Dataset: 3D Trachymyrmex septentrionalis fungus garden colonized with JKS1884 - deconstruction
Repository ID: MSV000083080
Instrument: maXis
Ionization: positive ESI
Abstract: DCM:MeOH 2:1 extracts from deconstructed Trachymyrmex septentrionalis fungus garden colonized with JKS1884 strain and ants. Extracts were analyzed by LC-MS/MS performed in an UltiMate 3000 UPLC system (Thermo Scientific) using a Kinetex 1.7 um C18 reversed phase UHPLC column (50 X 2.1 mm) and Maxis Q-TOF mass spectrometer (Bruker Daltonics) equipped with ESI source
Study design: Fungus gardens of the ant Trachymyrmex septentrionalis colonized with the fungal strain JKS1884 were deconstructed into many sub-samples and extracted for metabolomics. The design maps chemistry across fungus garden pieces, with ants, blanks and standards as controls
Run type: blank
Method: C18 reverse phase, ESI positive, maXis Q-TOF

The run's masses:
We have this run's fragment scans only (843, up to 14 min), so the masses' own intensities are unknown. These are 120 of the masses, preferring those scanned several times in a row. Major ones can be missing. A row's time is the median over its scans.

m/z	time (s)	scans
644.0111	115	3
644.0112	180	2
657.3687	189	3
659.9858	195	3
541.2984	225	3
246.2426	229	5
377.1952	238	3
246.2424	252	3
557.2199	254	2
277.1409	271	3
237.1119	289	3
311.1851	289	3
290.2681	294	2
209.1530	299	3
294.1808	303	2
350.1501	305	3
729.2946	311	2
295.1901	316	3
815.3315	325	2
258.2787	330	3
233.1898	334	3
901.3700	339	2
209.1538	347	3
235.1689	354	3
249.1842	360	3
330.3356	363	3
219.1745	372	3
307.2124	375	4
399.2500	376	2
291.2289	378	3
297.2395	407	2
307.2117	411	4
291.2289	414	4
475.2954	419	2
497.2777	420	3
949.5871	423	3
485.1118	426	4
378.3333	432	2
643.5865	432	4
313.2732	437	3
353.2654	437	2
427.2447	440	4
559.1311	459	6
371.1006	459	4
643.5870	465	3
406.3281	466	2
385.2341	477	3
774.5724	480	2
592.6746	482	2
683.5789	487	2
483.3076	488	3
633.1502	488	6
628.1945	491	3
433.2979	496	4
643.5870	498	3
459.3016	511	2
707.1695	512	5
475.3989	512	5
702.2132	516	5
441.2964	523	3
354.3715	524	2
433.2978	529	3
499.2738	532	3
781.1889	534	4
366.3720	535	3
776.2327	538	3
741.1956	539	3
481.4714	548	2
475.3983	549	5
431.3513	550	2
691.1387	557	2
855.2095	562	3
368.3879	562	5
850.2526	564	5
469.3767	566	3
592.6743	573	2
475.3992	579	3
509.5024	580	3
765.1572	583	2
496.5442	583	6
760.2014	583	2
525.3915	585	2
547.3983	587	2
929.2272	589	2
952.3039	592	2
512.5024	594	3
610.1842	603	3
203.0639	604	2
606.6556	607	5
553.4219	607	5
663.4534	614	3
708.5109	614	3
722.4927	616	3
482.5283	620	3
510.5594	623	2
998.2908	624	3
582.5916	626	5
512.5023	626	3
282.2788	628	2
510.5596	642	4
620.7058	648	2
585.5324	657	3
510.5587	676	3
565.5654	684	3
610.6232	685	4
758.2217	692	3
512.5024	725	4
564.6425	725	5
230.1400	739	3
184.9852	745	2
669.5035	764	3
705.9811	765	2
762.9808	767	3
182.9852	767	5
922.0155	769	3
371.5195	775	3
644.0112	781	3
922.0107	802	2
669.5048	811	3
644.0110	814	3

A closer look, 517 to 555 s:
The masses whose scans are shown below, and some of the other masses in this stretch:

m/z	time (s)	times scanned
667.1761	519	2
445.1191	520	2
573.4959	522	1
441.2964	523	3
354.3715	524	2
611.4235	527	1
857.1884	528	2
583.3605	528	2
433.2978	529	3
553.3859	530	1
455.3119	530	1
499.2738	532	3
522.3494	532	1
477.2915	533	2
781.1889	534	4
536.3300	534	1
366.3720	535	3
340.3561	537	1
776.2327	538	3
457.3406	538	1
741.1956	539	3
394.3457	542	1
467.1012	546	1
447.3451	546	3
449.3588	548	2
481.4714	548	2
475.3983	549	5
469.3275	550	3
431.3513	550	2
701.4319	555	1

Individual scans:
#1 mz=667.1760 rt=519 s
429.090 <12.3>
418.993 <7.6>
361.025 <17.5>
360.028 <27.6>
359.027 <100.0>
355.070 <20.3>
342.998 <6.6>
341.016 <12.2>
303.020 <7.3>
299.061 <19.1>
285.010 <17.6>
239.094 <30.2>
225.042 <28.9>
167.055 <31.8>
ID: Reads as siloxane background ion. (p = 0.95)

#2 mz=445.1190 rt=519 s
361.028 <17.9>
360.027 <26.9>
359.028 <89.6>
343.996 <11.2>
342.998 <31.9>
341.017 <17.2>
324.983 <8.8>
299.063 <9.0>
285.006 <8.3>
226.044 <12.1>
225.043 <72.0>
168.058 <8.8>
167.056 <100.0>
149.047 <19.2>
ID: Reads as siloxane background ion. (p = 0.95)

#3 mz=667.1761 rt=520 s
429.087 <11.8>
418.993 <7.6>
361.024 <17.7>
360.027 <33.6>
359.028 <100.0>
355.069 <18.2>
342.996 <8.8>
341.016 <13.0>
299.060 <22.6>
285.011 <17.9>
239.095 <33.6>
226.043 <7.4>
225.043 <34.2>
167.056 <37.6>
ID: Reads as siloxane background ion. (p = 0.95)

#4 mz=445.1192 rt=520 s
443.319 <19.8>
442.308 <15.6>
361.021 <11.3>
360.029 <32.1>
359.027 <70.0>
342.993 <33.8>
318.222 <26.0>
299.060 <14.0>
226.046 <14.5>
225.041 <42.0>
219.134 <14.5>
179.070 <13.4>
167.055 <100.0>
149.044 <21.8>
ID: Reads as siloxane background ion. This scan alone may not settle the call. (p = 0.93)

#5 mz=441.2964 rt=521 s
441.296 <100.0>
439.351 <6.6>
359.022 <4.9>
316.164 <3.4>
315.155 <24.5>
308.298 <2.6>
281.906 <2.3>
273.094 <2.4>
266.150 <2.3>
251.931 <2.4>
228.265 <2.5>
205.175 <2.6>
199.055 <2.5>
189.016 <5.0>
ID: Best ion formula, uncertain: C26H42NaO4+.

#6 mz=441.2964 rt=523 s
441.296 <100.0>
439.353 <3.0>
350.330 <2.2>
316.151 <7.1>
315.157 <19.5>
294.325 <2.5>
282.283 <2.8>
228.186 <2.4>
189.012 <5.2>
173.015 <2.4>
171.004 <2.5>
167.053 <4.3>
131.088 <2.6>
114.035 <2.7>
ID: Best ion formula, uncertain: C26H42NaO4+.

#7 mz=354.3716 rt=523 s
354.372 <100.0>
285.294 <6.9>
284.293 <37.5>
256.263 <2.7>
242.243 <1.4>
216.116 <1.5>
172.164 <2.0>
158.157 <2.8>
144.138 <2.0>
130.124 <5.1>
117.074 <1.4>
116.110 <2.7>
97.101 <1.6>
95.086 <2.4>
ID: Ion formula C23H48NO+; adduct and structure open.

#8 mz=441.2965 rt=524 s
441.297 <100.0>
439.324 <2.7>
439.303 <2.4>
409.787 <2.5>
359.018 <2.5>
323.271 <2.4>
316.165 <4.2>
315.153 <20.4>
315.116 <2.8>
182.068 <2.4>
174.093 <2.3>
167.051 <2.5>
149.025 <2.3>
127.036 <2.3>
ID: Best ion formula, uncertain: C26H42NaO4+.

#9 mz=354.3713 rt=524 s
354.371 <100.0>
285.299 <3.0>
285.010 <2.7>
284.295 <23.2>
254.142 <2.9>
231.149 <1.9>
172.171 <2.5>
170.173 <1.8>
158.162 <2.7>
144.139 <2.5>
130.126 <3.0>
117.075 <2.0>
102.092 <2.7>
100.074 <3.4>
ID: Fragments with one fitting formula: 144.139 C8H18NO+. Candidate ion formulas, none certain: C23H48NO+, score 0.41. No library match.

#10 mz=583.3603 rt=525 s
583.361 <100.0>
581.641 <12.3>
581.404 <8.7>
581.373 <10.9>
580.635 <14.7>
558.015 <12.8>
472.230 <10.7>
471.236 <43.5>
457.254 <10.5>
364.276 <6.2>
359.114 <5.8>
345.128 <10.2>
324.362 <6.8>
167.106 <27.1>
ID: Best ion formula, uncertain: C33H52NaO7+. This scan alone may not settle the call.

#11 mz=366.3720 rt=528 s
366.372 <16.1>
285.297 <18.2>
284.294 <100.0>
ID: Likely N-cyclohexyloctadecanamide, CCCCCCCCCCCCCCCCCC(=O)NC1CCCCC1 or a close isomer (C24H47NO, [M+H]+). (p = 0.78). Likely class: Fatty Acyls.
Fragment ions: 284.294 C18H38NO+ (loss of C6H10); 366.372 C24H48NO+ precursor

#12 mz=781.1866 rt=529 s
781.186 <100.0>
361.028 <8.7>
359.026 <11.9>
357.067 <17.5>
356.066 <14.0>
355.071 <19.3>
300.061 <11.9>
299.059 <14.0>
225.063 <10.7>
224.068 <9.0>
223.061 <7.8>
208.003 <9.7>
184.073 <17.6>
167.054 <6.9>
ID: Reads as siloxane background ion. This scan alone may not settle the call. (p = 0.93)

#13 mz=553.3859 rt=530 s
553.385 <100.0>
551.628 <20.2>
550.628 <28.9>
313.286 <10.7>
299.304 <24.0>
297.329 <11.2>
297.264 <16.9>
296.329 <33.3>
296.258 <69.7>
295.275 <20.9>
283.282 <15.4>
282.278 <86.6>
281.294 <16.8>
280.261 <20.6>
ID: Best ion formula, uncertain: C33H54NaO5+. Another ion of the same compound would help confirm this. Some main peaks are unassigned, so the spectrum may be mixed.

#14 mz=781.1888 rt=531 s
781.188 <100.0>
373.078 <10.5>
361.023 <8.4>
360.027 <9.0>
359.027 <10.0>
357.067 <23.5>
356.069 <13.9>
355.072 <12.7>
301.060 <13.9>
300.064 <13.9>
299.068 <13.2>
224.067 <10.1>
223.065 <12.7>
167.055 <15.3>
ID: Reads as siloxane background ion. This scan alone may not settle the call. (p = 0.93)

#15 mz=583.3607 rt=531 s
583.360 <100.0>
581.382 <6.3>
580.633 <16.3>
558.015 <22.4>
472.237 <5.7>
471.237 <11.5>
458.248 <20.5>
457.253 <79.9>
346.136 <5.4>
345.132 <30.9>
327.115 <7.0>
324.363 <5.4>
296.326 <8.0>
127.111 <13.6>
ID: Best ion formula, uncertain: C33H52NaO7+.

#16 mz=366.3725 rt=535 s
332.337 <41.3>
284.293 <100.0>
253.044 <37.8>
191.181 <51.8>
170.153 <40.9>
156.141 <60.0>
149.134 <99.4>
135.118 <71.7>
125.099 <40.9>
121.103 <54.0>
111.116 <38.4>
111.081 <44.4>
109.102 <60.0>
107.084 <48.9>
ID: Fragments with one fitting formula: 111.081 C7H11O+, 109.102 C8H13+. Formula: undetermined. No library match.

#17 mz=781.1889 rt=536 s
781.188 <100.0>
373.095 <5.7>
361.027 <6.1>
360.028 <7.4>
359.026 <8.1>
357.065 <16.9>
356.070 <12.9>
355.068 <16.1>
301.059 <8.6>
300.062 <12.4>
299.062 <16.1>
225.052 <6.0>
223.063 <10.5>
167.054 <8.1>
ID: Reads as siloxane background ion. (p = 0.95)

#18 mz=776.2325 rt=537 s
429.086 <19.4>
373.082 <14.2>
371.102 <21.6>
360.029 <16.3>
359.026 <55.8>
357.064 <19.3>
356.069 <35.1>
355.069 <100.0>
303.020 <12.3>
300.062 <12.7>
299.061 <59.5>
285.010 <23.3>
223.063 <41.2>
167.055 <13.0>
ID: Reads as siloxane background ion. (p = 0.95)

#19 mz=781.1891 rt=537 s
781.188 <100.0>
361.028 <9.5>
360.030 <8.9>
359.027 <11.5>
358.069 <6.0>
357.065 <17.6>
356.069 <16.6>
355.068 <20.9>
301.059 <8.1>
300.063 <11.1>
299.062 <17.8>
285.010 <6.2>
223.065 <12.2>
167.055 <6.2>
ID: Reads as siloxane background ion. (p = 0.95)

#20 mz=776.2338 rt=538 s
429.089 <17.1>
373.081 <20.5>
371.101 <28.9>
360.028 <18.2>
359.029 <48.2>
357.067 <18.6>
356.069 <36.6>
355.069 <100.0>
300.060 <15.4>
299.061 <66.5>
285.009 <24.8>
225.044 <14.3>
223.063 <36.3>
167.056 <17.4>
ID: Reads as siloxane background ion. (p = 0.95)

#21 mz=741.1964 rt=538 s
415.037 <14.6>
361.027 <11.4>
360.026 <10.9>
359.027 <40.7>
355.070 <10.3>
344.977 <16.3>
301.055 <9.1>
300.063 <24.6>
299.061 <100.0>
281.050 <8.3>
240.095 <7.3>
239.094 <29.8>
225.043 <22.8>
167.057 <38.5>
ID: Reads as siloxane background ion. (p = 0.95)

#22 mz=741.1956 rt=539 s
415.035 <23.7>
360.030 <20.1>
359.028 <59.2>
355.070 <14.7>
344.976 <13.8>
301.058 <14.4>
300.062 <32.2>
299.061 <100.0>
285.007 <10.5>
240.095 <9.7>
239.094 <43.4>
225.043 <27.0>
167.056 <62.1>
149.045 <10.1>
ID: Reads as siloxane background ion. (p = 0.95)

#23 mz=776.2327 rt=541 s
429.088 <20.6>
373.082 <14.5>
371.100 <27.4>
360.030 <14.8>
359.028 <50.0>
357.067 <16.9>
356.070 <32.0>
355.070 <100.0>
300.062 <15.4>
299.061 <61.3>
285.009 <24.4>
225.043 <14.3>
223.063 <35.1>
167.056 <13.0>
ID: Reads as siloxane background ion. (p = 0.95)

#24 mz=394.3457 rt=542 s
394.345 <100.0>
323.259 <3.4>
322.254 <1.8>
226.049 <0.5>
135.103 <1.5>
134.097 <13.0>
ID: Fragments with one fitting formula: 134.097 C9H12N+. Candidate ion formulas, none certain: C28H44N+, score 0.48. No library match.

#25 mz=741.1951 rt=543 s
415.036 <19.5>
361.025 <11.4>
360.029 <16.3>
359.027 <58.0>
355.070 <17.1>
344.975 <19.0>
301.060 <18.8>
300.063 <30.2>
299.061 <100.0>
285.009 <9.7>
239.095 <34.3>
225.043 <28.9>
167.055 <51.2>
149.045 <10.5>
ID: Reads as siloxane background ion. (p = 0.95)

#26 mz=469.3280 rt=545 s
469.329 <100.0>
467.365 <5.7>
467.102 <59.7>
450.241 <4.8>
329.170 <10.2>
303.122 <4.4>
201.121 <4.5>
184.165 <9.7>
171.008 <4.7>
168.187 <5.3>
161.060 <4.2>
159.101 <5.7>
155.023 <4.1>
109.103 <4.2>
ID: Best ion formula, uncertain: C28H46NaO4+. This scan alone may not settle the call.

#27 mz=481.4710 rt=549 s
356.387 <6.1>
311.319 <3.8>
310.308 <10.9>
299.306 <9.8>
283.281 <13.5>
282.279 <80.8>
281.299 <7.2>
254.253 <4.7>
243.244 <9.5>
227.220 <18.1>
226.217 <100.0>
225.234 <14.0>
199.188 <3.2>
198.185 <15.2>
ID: Likely formula C30H60N2O2 ([M+H]+, ion C30H61N2O2+). (p = 0.96).
Fragment ions: 198.185 C12H24NO+; 225.234 C14H29N2+; 226.217 C14H28NO+; 243.244 C14H31N2O+; 282.279 C18H36NO+; 299.306 C18H39N2O+; 356.387 C23H50NO+
Chance of each structure for C30H60N2O2 [M+H]+: CCCCCCCCCCCCCCCC(=O)NCCNC(=O)CCCCCCCCCCC (in silico): 0.18; something else: 0.82

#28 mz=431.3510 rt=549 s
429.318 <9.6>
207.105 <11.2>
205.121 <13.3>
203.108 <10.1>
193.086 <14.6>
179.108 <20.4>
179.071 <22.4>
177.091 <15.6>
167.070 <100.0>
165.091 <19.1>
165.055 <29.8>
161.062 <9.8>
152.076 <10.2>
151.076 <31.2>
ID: Best ion formula, uncertain: C28H47O3+. (p = 0.72).
Fragment ions: 151.076 C9H11O2+; 165.055 C9H9O3+; 165.091 C10H13O2+; 167.070 C9H11O3+; 177.091 C11H13O2+; 179.071 C10H11O3+; 193.086 C11H13O3+; 203.108 C13H15O2+
Chance of each structure for C28H46O3 [M+H]+: CC1=C(C)C2=C(CCC(C)(CCCC(C)CCCC(C)CCCC(C)C)O2)C(=O)C1=O: 0.11; CC(=CCC1=C(O)C(C)=C(C)C(=O)C1=O)CCCC(C)CCCC(C)CCCC(C)C: 0.06; Cc1c(O)cc2c(c1C)OC(C)(CCCC(C)CCCC(C)CCCC(C)C)CC2=O: 0.05; Cc1c(O)cc2c(c1C=O)OC(C)(CCCC(C)CCCC(C)CCCC(C)C)CC2: 0.03; something else: 0.75

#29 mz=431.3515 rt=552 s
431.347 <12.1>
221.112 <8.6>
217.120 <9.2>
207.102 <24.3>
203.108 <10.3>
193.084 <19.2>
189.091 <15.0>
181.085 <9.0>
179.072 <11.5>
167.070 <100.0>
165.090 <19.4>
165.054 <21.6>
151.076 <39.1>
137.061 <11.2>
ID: Likely formula C28H46O3 ([M+H]+, ion C28H47O3+). (p = 0.71).
Fragment ions: 137.061 C8H9O2+; 151.076 C9H11O2+; 165.054 C9H9O3+; 167.070 C9H11O3+; 189.091 C12H13O2+; 203.108 C13H15O2+; 207.102 C12H15O3+
Chance of each structure for C28H46O3 [M+H]+: CC1=C(C)C2=C(CCC(C)(CCCC(C)CCCC(C)CCCC(C)C)O2)C(=O)C1=O: 0.11; CC(=CCC1=C(O)C(C)=C(C)C(=O)C1=O)CCCC(C)CCCC(C)CCCC(C)C: 0.06; Cc1c(O)cc2c(c1C)OC(C)(CCCC(C)CCCC(C)CCCC(C)C)CC2=O: 0.05; Cc1c(O)cc2c(c1C=O)OC(C)(CCCC(C)CCCC(C)CCCC(C)C)CC2: 0.03; something else: 0.75

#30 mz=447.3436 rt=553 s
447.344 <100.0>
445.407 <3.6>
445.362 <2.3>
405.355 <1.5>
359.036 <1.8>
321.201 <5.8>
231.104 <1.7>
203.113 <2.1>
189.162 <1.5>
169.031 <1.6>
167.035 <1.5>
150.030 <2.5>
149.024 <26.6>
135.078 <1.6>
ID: Best ion formula, uncertain: C26H48NaO4+.

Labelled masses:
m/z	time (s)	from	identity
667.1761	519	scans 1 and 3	probably a siloxane background ion
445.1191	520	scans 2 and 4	probably a siloxane background ion
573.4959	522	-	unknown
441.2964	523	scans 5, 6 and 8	tentatively C26H42NaO4+
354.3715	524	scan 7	probably C23H48NO+
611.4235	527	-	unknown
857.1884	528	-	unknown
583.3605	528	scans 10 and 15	tentatively C33H52NaO7+
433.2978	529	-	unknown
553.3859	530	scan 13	tentatively C33H54NaO5+ (the spectrum may be mixed)
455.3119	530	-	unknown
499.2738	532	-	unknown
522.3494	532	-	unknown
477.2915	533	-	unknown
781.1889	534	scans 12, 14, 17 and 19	probably a siloxane background ion
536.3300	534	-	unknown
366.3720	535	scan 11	likely N-cyclohexyloctadecanamide or an isomer, C24H47NO [M+H]+, usually a lab contaminant
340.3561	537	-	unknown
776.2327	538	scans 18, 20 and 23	probably a siloxane background ion
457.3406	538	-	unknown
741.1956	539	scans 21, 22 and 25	probably a siloxane background ion
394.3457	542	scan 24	unknown
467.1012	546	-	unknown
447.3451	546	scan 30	tentatively C26H48NaO4+
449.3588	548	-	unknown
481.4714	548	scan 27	probably C30H60N2O2 [M+H]+
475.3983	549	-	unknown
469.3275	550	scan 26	tentatively C28H46NaO4+
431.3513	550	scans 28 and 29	probably C28H46O3 [M+H]+
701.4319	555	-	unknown